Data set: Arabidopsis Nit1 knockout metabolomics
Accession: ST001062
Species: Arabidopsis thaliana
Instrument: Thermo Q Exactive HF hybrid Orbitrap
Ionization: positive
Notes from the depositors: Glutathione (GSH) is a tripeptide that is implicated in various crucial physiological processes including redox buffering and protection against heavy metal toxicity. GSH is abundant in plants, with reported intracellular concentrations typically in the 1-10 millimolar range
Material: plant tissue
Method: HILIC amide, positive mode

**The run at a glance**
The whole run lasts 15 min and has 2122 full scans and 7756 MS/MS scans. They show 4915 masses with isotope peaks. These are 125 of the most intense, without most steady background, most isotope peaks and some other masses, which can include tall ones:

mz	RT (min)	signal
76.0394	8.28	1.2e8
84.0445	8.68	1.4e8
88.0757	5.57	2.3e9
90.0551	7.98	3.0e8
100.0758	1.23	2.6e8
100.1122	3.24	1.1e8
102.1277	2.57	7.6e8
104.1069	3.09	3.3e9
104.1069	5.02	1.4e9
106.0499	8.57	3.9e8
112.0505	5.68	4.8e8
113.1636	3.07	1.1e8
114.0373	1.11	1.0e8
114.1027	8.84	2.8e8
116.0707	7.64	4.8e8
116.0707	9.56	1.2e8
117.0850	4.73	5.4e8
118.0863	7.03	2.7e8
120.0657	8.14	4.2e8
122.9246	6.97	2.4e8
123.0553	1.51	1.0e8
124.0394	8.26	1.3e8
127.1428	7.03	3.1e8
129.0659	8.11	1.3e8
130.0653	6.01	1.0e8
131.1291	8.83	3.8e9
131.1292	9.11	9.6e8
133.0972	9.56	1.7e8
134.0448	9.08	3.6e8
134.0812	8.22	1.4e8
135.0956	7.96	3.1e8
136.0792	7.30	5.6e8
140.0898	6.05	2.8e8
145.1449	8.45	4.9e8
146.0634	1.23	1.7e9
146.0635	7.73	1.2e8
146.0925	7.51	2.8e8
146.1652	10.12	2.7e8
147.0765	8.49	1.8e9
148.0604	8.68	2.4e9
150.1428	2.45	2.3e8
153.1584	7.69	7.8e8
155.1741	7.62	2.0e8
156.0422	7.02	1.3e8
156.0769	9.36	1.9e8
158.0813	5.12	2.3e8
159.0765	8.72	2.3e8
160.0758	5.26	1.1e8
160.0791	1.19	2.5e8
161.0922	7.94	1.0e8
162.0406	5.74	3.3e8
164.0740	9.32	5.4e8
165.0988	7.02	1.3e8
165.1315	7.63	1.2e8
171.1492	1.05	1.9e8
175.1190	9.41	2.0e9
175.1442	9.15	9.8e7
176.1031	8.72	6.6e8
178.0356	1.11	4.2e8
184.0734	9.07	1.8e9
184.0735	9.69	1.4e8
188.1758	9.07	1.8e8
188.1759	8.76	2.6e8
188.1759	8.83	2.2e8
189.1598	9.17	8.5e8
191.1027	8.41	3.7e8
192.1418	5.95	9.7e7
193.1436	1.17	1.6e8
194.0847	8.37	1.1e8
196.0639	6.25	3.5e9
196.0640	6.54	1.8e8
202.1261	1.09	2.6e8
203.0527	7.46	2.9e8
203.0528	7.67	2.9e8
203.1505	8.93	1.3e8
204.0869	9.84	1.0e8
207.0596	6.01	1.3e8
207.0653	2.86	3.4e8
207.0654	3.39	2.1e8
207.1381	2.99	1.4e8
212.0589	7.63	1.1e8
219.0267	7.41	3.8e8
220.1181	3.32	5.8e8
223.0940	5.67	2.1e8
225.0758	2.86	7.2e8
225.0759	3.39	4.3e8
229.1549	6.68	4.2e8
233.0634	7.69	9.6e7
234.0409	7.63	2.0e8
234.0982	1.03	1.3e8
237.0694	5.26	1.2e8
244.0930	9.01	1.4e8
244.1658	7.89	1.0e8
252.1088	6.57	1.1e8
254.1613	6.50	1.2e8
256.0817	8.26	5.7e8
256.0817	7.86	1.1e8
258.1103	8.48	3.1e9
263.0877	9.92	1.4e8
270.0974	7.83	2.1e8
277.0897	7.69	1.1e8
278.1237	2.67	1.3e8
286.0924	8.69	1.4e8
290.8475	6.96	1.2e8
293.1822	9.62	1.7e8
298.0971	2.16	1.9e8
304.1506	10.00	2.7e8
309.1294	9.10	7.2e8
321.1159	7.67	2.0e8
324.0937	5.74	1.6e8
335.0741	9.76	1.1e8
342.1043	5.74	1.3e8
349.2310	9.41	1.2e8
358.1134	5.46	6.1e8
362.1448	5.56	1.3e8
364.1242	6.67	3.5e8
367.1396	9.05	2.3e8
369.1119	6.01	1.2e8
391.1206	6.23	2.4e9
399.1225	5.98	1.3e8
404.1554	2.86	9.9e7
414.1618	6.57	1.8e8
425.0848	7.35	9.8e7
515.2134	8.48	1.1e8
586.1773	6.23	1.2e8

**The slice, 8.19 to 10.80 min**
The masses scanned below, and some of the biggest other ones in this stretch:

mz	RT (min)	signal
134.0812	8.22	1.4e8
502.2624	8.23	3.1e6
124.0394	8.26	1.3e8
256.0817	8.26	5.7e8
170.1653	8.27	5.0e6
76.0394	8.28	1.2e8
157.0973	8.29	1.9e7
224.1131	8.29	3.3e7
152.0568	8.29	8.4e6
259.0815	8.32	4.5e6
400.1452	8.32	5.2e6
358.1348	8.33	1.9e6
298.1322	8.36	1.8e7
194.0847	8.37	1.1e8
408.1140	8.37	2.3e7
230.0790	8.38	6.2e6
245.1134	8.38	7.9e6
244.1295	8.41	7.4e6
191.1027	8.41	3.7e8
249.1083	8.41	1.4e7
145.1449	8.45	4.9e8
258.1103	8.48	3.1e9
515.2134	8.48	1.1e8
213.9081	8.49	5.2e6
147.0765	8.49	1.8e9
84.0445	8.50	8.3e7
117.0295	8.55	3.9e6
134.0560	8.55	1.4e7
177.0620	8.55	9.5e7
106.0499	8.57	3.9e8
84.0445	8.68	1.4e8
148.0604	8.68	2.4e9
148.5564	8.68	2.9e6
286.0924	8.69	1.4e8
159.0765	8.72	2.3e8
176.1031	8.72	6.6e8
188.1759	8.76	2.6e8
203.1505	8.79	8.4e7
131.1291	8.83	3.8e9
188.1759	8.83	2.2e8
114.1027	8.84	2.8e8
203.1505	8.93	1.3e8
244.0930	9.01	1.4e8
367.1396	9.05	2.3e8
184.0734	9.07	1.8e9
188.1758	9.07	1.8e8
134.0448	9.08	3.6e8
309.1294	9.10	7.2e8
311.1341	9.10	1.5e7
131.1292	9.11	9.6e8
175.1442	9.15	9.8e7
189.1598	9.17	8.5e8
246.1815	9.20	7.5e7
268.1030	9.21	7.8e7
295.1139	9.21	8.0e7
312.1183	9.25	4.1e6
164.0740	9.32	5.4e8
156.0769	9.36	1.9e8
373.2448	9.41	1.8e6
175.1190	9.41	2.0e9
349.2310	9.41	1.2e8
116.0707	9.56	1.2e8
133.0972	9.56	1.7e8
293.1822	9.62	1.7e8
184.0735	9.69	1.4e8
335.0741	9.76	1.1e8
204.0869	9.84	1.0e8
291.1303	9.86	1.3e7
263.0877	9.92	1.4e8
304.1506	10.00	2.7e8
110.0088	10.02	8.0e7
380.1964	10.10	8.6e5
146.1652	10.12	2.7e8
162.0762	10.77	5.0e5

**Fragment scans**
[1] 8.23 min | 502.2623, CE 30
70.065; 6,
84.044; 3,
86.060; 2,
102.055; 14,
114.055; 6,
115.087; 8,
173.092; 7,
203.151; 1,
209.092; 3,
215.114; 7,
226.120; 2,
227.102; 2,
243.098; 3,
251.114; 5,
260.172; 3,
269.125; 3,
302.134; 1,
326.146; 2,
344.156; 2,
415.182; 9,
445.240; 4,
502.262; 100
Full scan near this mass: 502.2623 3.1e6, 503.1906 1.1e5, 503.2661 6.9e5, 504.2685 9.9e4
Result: C20H36N7O8+; most likely C20H35N7O8 as [M+H]+. No structure assigned. (p = 0.93).
Peak formulas, by exact mass:
  70.065 C4H8N+
  84.044 C4H6NO+
  86.060 C4H8NO+
  102.055 C4H8NO2+
  114.055 C5H8NO2+
  115.087 C5H11N2O+
  173.092 C7H13N2O3+
  203.151 C8H19N4O2+
  209.092 C10H13N2O3+
  215.114 C8H15N4O3+
  226.120 C10H16N3O3+
  227.102 C10H15N2O4+
  251.114 C11H15N4O3+
  260.172 C10H22N5O3+
  269.125 C11H17N4O4+
  302.134 C12H20N3O6+
  326.146 C13H20N5O5+
  415.182 C17H27N4O8+ (C3H9N3 lost)
  502.262 precursor

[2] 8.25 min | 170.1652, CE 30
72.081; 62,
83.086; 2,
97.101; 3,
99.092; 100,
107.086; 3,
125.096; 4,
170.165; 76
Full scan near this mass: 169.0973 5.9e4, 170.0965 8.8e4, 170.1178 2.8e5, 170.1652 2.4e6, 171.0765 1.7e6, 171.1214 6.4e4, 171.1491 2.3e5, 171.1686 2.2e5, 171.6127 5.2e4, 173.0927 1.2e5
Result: C9H20N3+; most likely C9H19N3 as [M+H]+. No structure assigned. (p = 0.76).
Peak formulas, by exact mass:
  72.081 C4H10N+ (C5H10N2 lost)
  99.092 C5H11N2+ (C4H9N lost)
  170.165 precursor

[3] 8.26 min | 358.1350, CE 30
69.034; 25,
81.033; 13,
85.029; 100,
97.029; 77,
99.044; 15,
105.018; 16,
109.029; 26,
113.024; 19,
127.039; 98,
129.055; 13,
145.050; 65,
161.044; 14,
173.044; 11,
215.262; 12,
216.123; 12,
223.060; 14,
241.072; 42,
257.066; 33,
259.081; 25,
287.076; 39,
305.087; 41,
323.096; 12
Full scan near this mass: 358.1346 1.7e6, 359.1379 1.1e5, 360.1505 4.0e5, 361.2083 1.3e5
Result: C12H24NO11+; most likely C12H20O11 as [M+NH4]+. No structure assigned. (p = 0.95).
Peak formulas, by exact mass:
  69.034 C4H5O+
  81.033 C5H5O+
  85.029 C4H5O2+
  97.029 C5H5O2+
  99.044 C5H7O2+
  105.018 C3H5O4+
  109.029 C6H5O2+
  113.024 C5H5O3+
  127.039 C6H7O3+
  129.055 C6H9O3+
  145.050 C6H9O4+
  161.044 C6H9O5+
  173.044 C7H9O5+
  216.123 C10H18NO4+
  223.060 C11H11O5+
  241.072 C11H13O6+
  257.066 C11H13O7+
  259.081 C11H15O7+
  287.076 C12H15O8+
  305.087 C12H17O9+ (2 H2O + NH3 lost)

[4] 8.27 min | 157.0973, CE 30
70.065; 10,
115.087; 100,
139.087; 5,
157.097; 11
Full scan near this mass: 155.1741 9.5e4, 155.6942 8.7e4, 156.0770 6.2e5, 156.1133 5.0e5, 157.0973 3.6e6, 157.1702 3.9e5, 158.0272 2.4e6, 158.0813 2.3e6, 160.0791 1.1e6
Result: Composition C7H13N2O2+; not identified further. (p = 1.00).
Peak formulas, by exact mass:
  70.065 C4H8N+ (C3H5NO2 lost)
  115.087 C5H11N2O+ (C2H2O lost)
  139.087 C7H11N2O+ (H2O lost)
  157.097 precursor

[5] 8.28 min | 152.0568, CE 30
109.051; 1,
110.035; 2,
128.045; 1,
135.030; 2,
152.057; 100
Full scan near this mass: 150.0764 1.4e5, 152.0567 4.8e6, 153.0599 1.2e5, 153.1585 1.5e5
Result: Composition C5H6N5O+; not identified further. (p = 1.00). Class: Imidazopyrimidines.
Peak formulas, by exact mass:
  109.051 C4H5N4+ (HNCO lost)
  110.035 C4H4N3O+ (CH2N2 lost)
  135.030 C5H3N4O+ (NH3 lost)
  152.057 precursor

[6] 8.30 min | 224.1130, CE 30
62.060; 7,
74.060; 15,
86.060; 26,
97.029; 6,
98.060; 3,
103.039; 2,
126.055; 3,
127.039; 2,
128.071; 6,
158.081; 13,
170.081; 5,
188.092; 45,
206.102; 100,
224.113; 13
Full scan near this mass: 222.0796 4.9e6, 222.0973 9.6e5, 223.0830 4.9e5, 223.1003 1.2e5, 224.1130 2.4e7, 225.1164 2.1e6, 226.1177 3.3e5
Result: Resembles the [M+H]+ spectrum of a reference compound (CC(NC(C=O)C(O)C(O)C(O)CO)C(O)O, m/z 254.1234); the precursor differs by -CH2O. Ion C8H18NO6+, neutral C8H17NO6.
Peak formulas, by exact mass:
  62.060 C2H8NO+
  74.060 C3H8NO+
  86.060 C4H8NO+
  97.029 C5H5O2+
  98.060 C5H8NO+
  103.039 C4H7O3+
  126.055 C6H8NO2+
  127.039 C6H7O3+
  128.071 C6H10NO2+
  158.081 C7H12NO3+
  170.081 C8H12NO3+ (3 H2O lost)
  188.092 C8H14NO4+ (2 H2O lost)
  206.102 C8H16NO5+ (H2O lost)
  224.113 precursor

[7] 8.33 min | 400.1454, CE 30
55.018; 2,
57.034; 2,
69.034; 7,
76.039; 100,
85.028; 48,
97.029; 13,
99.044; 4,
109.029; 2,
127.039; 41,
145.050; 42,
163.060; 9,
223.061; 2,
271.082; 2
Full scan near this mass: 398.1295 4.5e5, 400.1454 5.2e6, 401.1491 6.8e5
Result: C14H26NO12+; most likely C14H25NO12 as [M+H]+. No structure assigned. (p = 0.92).
Peak formulas, by exact mass:
  69.034 C4H5O+
  76.039 C2H6NO2+
  85.028 C4H5O2+
  97.029 C5H5O2+
  127.039 C6H7O3+
  145.050 C6H9O4+
  163.060 C6H11O5+

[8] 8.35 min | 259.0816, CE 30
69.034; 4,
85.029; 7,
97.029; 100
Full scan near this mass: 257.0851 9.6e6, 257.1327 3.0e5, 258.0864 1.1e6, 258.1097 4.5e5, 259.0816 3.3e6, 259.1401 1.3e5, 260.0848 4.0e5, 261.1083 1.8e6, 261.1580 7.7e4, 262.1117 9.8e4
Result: Composition C11H15O7+; not identified further. (p = 1.00).
Peak formulas, by exact mass:
  69.034 C4H5O+
  85.029 C4H5O2+
  97.029 C5H5O2+

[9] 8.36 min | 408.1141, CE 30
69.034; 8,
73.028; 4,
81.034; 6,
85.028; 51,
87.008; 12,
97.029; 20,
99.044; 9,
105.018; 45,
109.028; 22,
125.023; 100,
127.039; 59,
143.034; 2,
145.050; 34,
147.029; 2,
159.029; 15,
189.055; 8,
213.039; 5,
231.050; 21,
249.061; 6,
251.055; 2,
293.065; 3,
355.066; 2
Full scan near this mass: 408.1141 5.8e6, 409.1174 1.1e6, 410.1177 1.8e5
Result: Composition C15H22NO12+; not identified further. (p = 0.99).
Peak formulas, by exact mass:
  69.034 C4H5O+
  81.034 C5H5O+
  85.028 C4H5O2+
  87.008 C3H3O3+
  97.029 C5H5O2+
  99.044 C5H7O2+
  105.018 C3H5O4+
  109.028 C6H5O2+
  125.023 C6H5O3+
  127.039 C6H7O3+
  145.050 C6H9O4+
  159.029 C6H7O5+
  189.055 C11H9O3+
  213.039 C9H9O6+
  231.050 C9H11O7+
  249.061 C9H13O8+

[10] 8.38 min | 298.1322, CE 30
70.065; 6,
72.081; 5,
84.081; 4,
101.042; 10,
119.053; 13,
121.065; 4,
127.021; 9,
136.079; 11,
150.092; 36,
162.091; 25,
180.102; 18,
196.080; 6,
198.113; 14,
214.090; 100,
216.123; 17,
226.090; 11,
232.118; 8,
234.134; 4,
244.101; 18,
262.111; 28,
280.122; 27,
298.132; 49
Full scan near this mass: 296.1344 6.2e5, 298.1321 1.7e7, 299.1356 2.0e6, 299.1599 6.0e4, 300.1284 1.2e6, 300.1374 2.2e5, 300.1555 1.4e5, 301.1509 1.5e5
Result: C11H24NO6S+; most likely C11H23NO6S as [M+H]+. No structure assigned. (p = 0.93). Class: Organooxygen compounds.
Peak formulas, by exact mass:
  70.065 C4H8N+
  72.081 C4H10N+
  84.081 C5H10N+
  101.042 C5H9S+
  119.053 C5H11OS+
  121.065 C8H9O+
  127.021 C6H7OS+
  136.079 C5H14NOS+
  150.092 C9H12NO+
  162.091 C10H12NO+
  180.102 C10H14NO2+
  196.080 C10H14NOS+
  198.113 C10H16NO3+
  214.090 C10H16NO2S+
  216.123 C10H18NO4+
  226.090 C11H16NO2S+
  232.118 C10H18NO5+
  234.134 C10H20NO5+ (CH4OS lost)
  244.101 C11H18NO3S+ (3 H2O lost)
  262.111 C11H20NO4S+ (2 H2O lost)
  280.122 C11H22NO5S+ (H2O lost)
  298.132 precursor

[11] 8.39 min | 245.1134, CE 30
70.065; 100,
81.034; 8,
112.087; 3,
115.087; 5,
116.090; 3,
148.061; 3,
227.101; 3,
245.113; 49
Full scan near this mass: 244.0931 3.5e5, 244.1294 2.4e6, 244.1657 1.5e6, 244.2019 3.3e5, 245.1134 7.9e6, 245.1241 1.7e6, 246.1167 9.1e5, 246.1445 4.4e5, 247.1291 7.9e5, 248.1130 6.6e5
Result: Composition C10H17N2O5+; not identified further. (p = 1.00). Class: Carboxylic acids and derivatives.
Peak formulas, by exact mass:
  70.065 C4H8N+
  81.034 C5H5O+
  115.087 C5H11N2O+
  245.113 precursor

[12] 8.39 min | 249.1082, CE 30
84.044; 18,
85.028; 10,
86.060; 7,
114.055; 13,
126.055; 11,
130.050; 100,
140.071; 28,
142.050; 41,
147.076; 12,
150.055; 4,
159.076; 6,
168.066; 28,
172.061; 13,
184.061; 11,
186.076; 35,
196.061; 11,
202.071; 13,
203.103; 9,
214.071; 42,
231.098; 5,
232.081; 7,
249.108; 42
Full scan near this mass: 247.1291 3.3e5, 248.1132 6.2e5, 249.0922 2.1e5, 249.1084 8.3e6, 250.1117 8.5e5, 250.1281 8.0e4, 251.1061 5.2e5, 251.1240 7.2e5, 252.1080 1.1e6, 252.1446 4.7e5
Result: C9H17N2O6+; most likely C9H16N2O6 as [M+H]+. No structure assigned. (p = 0.98). Class: Carboxylic acids and derivatives.
Peak formulas, by exact mass:
  84.044 C4H6NO+
  85.028 C4H5O2+
  86.060 C4H8NO+
  114.055 C5H8NO2+
  126.055 C6H8NO2+
  130.050 C5H8NO3+
  140.071 C7H10NO2+
  142.050 C6H8NO3+
  147.076 C5H11N2O3+
  150.055 C8H8NO2+
  159.076 C6H11N2O3+ (C3H6O3 lost)
  168.066 C8H10NO3+
  172.061 C7H10NO4+ (C2H7NO2 lost)
  184.061 C8H10NO4+
  186.076 C8H12NO4+ (CH5NO2 lost)
  196.061 C9H10NO4+ (2 H2O + NH3 lost)
  202.071 C8H12NO5+ (CH5NO lost)
  203.103 C8H15N2O4+ (CH2O2 lost)
  214.071 C9H12NO5+ (H2O + NH3 lost)
  231.098 C9H15N2O5+ (H2O lost)
  232.081 C9H14NO6+ (NH3 lost)
  249.108 precursor

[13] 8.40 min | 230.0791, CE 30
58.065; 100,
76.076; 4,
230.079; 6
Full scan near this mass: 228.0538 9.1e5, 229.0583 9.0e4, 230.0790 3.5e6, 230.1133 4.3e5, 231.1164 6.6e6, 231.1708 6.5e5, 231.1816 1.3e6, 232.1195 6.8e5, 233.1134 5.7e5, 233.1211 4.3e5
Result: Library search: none. Formula candidates: C6H17NO6P+ 0.77; C11H13NNaO3+ 0.15. The first would be C6H16NO6P as [M+H]+. Assuming C6H17NO6P+: assigned ions: 76.076 C3H10NO+, 58.065 C3H8N+.

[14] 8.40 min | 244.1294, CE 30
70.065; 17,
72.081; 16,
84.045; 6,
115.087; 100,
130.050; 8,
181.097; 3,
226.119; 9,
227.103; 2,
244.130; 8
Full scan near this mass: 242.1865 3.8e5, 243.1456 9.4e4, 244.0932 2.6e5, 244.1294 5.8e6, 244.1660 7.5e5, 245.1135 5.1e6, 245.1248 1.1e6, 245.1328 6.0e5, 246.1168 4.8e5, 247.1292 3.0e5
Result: C10H18N3O4+; most likely C10H17N3O4 as [M+H]+. No structure assigned. (p = 0.75).
Candidates, with the chance of each:
  0.14 NC(CCC(=O)NC1CCCNC1=O)C(=O)O as [M+H]+ (in silico)
  0.08 Prolyl-Gamma-glutamate, NC(CCC(=O)NC(=O)C1CCCN1)C(=O)O as [M+H]+
  0.03 N5-((S)-4-Amino-1-carboxybutyl)-glutamine, NCCCC(NC(=O)CCC(N)C(=O)O)C(=O)O as [M+H-H2O]+
  0.75 not listed
Peak formulas, by exact mass:
  70.065 C4H8N+
  72.081 C4H10N+
  84.045 C4H6NO+
  115.087 C5H11N2O+
  130.050 C5H8NO3+
  226.119 C10H16N3O3+ (H2O lost)
  244.130 precursor

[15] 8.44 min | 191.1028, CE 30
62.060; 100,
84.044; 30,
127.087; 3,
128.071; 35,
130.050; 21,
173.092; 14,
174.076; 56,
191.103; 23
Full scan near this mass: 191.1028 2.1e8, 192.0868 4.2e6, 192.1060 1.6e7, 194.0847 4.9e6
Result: Composition C7H15N2O4+; not identified further. (p = 1.00). Class: Carboxylic acids and derivatives.
Peak formulas, by exact mass:
  62.060 C2H8NO+
  84.044 C4H6NO+
  128.071 C6H10NO2+ (CH5NO2 lost)
  130.050 C5H8NO3+ (C2H7NO lost)
  173.092 C7H13N2O3+ (H2O lost)
  174.076 C7H12NO4+ (NH3 lost)
  191.103 precursor

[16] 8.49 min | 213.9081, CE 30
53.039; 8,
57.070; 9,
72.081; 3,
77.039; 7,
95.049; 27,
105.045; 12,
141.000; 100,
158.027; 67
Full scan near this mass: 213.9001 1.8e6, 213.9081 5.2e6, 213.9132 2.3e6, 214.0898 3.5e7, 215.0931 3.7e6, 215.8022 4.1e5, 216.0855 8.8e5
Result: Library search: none. No confident formula. The spectrum may be mixed.

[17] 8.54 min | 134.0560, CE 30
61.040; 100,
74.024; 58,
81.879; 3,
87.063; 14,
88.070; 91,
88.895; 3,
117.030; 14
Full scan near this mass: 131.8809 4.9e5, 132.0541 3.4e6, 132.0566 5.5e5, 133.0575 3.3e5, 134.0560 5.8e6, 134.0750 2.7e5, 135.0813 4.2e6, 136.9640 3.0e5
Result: [M+H]+ of C3H7N3O3; best candidate, uncertain: 2-ureidoglycine, NC(=O)NC(N)C(=O)O. (p = 0.56). Class: Carboxylic acids and derivatives.
Candidates for C3H7N3O3 [M+H]+, with the chance of each:
  0.56 2-ureidoglycine, NC(=O)NC(N)C(=O)O
  0.09 2-(carbamoylamino)-2-hydroxyacetamide, NC(=O)NC(O)C(N)=O
  0.35 not listed
Peak formulas, by exact mass:
  74.024 C2H4NO2+ (CH4N2O lost)
  117.030 C3H5N2O3+ (NH3 lost)

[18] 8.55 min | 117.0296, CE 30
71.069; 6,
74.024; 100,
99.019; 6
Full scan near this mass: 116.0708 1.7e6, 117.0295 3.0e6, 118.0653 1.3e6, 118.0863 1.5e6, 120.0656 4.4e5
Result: Comes out with scan 17, and together they fit one molecule, C3H7N3O3, as [M+H]+ there and [M+H-NH3]+ here. That would make the ion C3H5N2O3+.
Peak formulas, by exact mass:
  74.024 C2H4NO2+ (HNCO lost)
  99.019 C3H3N2O2+ (H2O lost)

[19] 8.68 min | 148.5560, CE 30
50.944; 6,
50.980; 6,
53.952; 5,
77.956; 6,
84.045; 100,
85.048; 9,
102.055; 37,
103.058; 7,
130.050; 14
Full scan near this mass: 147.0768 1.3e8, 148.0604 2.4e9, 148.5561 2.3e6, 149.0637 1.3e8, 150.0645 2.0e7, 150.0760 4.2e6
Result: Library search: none. No confident formula. The spectrum may be mixed.

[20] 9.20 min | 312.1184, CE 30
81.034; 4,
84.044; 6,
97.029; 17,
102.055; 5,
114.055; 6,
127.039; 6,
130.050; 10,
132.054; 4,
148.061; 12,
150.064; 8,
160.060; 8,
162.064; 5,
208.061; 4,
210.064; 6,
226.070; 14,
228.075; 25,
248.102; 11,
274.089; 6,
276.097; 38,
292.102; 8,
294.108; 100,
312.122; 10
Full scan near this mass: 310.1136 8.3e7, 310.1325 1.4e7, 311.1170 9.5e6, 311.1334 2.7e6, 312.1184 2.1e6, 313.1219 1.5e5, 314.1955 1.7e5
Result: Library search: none. Formula candidates: C9H24NNaO7P+ 0.18. Neutral losses: H2O to 294.108, 2 H2O to 276.097, CH2O2 + H2O to 248.102. Low-mass fragments fit 160.060 C6H10NO4+, 148.061 C5H10NO4+, 130.050 C5H8NO3+, 127.039 C6H7O3+, 114.055 C5H8NO2+, 102.055 C4H8NO2+, 97.029 C5H5O2+, 84.044 C4H6NO+.

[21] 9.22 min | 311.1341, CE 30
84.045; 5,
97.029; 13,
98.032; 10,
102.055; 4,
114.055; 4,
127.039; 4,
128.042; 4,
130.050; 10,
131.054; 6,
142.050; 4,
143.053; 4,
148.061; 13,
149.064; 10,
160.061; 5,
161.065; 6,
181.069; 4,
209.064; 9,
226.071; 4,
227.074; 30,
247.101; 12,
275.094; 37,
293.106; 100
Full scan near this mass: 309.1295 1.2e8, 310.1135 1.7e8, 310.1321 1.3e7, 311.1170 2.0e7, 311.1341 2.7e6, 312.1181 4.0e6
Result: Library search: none. No confident formula. Low-mass fragments fit 148.061 C5H10NO4+, 130.050 C5H8NO3+, 97.029 C5H5O2+, 84.045 C4H6NO+. The spectrum may be mixed.

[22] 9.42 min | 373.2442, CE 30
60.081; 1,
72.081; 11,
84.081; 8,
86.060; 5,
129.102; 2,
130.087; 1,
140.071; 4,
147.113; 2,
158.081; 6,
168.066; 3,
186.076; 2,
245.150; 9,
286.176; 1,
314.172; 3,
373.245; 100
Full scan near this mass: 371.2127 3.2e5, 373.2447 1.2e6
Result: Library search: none. Formula candidates: C17H33N4O5+ 0.17. Neutral losses: C3H9N to 314.172. Low-mass fragments fit 168.066 C8H10NO3+, 158.081 C7H12NO3+, 147.113 C6H15N2O2+, 140.071 C7H10NO2+, 130.087 C6H12NO2+, 129.102 C6H13N2O+, 86.060 C4H8NO+, 84.081 C5H10N+, 72.081 C4H10N+, 60.081 C3H10N+.

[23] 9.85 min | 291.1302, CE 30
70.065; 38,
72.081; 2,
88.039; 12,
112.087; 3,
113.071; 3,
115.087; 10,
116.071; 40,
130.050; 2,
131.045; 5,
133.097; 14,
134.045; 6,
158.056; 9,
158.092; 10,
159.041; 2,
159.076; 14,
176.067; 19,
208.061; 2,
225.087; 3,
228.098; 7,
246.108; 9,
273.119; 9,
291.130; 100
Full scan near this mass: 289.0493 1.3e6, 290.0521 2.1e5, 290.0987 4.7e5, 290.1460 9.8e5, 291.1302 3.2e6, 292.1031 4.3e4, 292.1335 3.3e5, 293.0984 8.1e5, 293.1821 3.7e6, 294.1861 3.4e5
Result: [M+H]+ of Argininosuccinic acid (C10H18N4O6); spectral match. N=C(NCCCC(N)C(=O)O)NC(CC(=O)O)C(=O)O. (Organic acids and derivatives / Carboxylic acids and derivatives).
Peak formulas, by exact mass:
  70.065 C4H8N+
  72.081 C4H10N+
  88.039 C3H6NO2+
  112.087 C5H10N3+
  113.071 C5H9N2O+
  115.087 C5H11N2O+
  116.071 C5H10NO2+
  131.045 C4H7N2O3+
  133.097 C5H13N2O2+
  134.045 C4H8NO4+
  158.056 C5H8N3O3+
  159.076 C6H11N2O3+
  176.067 C5H10N3O4+
  228.098 C9H14N3O4+ (CH5NO2 lost)
  246.108 C9H16N3O5+ (CH3NO lost)
  273.119 C10H17N4O5+ (H2O lost)
  291.130 precursor

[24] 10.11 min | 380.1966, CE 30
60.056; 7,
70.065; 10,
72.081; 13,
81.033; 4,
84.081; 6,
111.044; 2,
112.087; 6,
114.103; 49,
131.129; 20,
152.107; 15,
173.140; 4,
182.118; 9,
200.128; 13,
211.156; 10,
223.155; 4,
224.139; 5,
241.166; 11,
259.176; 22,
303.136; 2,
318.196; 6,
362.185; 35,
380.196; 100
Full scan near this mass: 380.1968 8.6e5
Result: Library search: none. Formula candidates: C14H30N5O5S+ 0.89. The first would be C14H29N5O5S as [M+H]+. Assuming C14H30N5O5S+: peaks explained: 362.185 C14H28N5O4S+, 318.196 C13H28N5O2S+, 259.176 C11H23N4O3+, 241.166 C11H21N4O2+, 224.139 C11H18N3O2+, 211.156 C10H19N4O+, 200.128 C10H18NO3+, 182.118 C10H16NO2+, 173.140 C7H17N4O+, 152.107 C9H14NO+, 131.129 C5H15N4+, 114.103 C5H12N3+, 112.087 C5H10N3+, 111.044 C6H7O2+, 84.081 C5H10N+, 81.033 C5H5O+, 72.081 C4H10N+, 70.065 C4H8N+. Neutral losses: H2O to 362.185.

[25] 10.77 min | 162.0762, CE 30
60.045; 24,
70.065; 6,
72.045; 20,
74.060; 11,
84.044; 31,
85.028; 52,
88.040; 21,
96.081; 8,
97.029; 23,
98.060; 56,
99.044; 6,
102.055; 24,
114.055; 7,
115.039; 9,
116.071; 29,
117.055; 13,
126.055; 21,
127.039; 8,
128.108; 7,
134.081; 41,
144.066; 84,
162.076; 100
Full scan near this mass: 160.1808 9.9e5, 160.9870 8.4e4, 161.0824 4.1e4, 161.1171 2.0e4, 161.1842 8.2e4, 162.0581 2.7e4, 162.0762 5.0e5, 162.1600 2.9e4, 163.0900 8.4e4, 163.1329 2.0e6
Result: Composition C6H12NO4+; not identified further. (p = 1.00).
Peak formulas, by exact mass:
  60.045 C2H6NO+
  70.065 C4H8N+ (C2H4O4 lost)
  72.045 C3H6NO+ (C3H6O3 lost)
  74.060 C3H8NO+ (C3H4O3 lost)
  84.044 C4H6NO+ (C2H6O3 lost)
  85.028 C4H5O2+ (C2H7NO2 lost)
  88.040 C3H6NO2+ (C3H6O2 lost)
  97.029 C5H5O2+
  98.060 C5H8NO+ (CH2O2 + H2O lost)
  99.044 C5H7O2+ (CH5NO2 lost)
  102.055 C4H8NO2+ (C2H4O2 lost)
  114.055 C5H8NO2+ (CH4O2 lost)
  115.039 C5H7O3+ (CH5NO lost)
  116.071 C5H10NO2+ (CH2O2 lost)
  117.055 C5H9O3+ (CH3NO lost)
  126.055 C6H8NO2+ (2 H2O lost)
  127.039 C6H7O3+ (H2O + NH3 lost)
  134.081 C5H12NO3+ (CO lost)
  144.066 C6H10NO3+ (H2O lost)
  162.076 precursor

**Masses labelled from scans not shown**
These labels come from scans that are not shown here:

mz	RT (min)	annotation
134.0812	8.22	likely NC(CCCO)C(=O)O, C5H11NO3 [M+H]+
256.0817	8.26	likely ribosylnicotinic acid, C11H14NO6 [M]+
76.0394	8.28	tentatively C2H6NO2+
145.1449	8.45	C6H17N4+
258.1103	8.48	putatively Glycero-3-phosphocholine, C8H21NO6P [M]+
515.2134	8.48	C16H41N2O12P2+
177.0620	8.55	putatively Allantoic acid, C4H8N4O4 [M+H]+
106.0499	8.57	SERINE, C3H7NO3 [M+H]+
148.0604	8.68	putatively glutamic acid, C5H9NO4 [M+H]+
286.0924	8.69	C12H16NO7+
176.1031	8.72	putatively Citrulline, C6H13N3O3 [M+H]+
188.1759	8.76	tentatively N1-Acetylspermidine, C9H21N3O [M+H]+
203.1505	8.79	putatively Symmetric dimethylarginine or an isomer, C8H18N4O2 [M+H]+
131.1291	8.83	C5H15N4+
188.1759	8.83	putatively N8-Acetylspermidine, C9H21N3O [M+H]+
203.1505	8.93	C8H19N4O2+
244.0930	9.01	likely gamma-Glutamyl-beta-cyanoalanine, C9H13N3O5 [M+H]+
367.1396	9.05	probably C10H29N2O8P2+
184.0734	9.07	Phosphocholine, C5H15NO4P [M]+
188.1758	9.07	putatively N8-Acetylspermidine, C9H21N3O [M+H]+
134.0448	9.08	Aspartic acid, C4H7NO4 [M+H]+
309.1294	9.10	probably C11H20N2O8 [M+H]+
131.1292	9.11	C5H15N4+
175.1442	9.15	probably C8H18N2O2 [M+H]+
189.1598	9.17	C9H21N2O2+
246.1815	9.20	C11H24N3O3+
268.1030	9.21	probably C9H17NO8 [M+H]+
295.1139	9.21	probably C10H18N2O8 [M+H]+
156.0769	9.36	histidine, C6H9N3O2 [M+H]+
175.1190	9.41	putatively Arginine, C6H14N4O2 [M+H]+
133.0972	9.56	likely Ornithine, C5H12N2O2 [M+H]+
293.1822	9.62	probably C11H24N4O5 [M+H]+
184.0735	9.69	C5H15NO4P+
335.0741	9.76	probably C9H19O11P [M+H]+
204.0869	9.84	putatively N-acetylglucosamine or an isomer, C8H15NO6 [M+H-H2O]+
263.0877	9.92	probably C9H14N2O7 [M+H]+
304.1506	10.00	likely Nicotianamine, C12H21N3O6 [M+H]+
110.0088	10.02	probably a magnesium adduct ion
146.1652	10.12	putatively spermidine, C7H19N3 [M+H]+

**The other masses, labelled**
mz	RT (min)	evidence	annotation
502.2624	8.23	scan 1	probably C20H35N7O8 [M+H]+
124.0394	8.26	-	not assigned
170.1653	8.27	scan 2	probably C9H19N3 [M+H]+
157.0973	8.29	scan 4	C7H13N2O2+
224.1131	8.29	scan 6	probably C8H17NO6 [M+H]+
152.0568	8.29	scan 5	C5H6N5O+
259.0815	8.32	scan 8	C11H15O7+
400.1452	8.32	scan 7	probably C14H25NO12 [M+H]+
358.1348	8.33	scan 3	probably C12H20O11 [M+NH4]+
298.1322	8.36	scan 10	probably C11H23NO6S [M+H]+
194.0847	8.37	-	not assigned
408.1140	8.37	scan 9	C15H22NO12+
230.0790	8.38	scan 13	not assigned
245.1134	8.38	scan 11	C10H17N2O5+
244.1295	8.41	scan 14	probably C10H17N3O4 [M+H]+
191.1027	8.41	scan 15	C7H15N2O4+
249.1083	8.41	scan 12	probably C9H16N2O6 [M+H]+
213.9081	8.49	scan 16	not assigned
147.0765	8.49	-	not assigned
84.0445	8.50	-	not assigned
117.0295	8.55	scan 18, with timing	probably [M+H-NH3]+ of the molecule that gives 134.0560 (tentatively 2-ureidoglycine)
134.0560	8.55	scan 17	tentatively 2-ureidoglycine, C3H7N3O3 [M+H]+
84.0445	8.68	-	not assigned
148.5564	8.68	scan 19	not assigned
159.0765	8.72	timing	probably [M+H-NH3]+ of the molecule that gives 176.1031 (putatively Citrulline)
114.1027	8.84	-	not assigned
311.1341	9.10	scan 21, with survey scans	probably an isotope peak of 309.1294
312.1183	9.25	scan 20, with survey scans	probably an isotope peak of 310.1135
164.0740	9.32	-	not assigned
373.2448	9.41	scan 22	not assigned
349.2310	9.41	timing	probably [2M+H]+ of the molecule that gives 175.1190 (putatively Arginine)
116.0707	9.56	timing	probably [M+H-NH3]+ of the molecule that gives 133.0972 (likely Ornithine)
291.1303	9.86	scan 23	putatively Argininosuccinic acid, C10H18N4O6 [M+H]+
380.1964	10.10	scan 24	not assigned
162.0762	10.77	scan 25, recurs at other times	C6H12NO4+ (perhaps background, or a peak's tail)

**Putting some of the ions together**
- At 8.55 min, 2 masses probably come from one molecule, tentatively 2-ureidoglycine (C3H7N3O3): 134.0560 [M+H]+ and 117.0295 [M+H-NH3]+.
- At 8.72 min, 2 masses probably come from one molecule, putatively Citrulline (C6H13N3O3): 176.1031 [M+H]+ and 159.0765 [M+H-NH3]+.
- At 9.41 min, 2 masses probably come from one molecule, putatively Arginine (C6H14N4O2): 175.1190 [M+H]+ and 349.2310 [2M+H]+.
- At 9.56 min, 2 masses probably come from one molecule, likely Ornithine (C5H12N2O2): 133.0972 [M+H]+ and 116.0707 [M+H-NH3]+.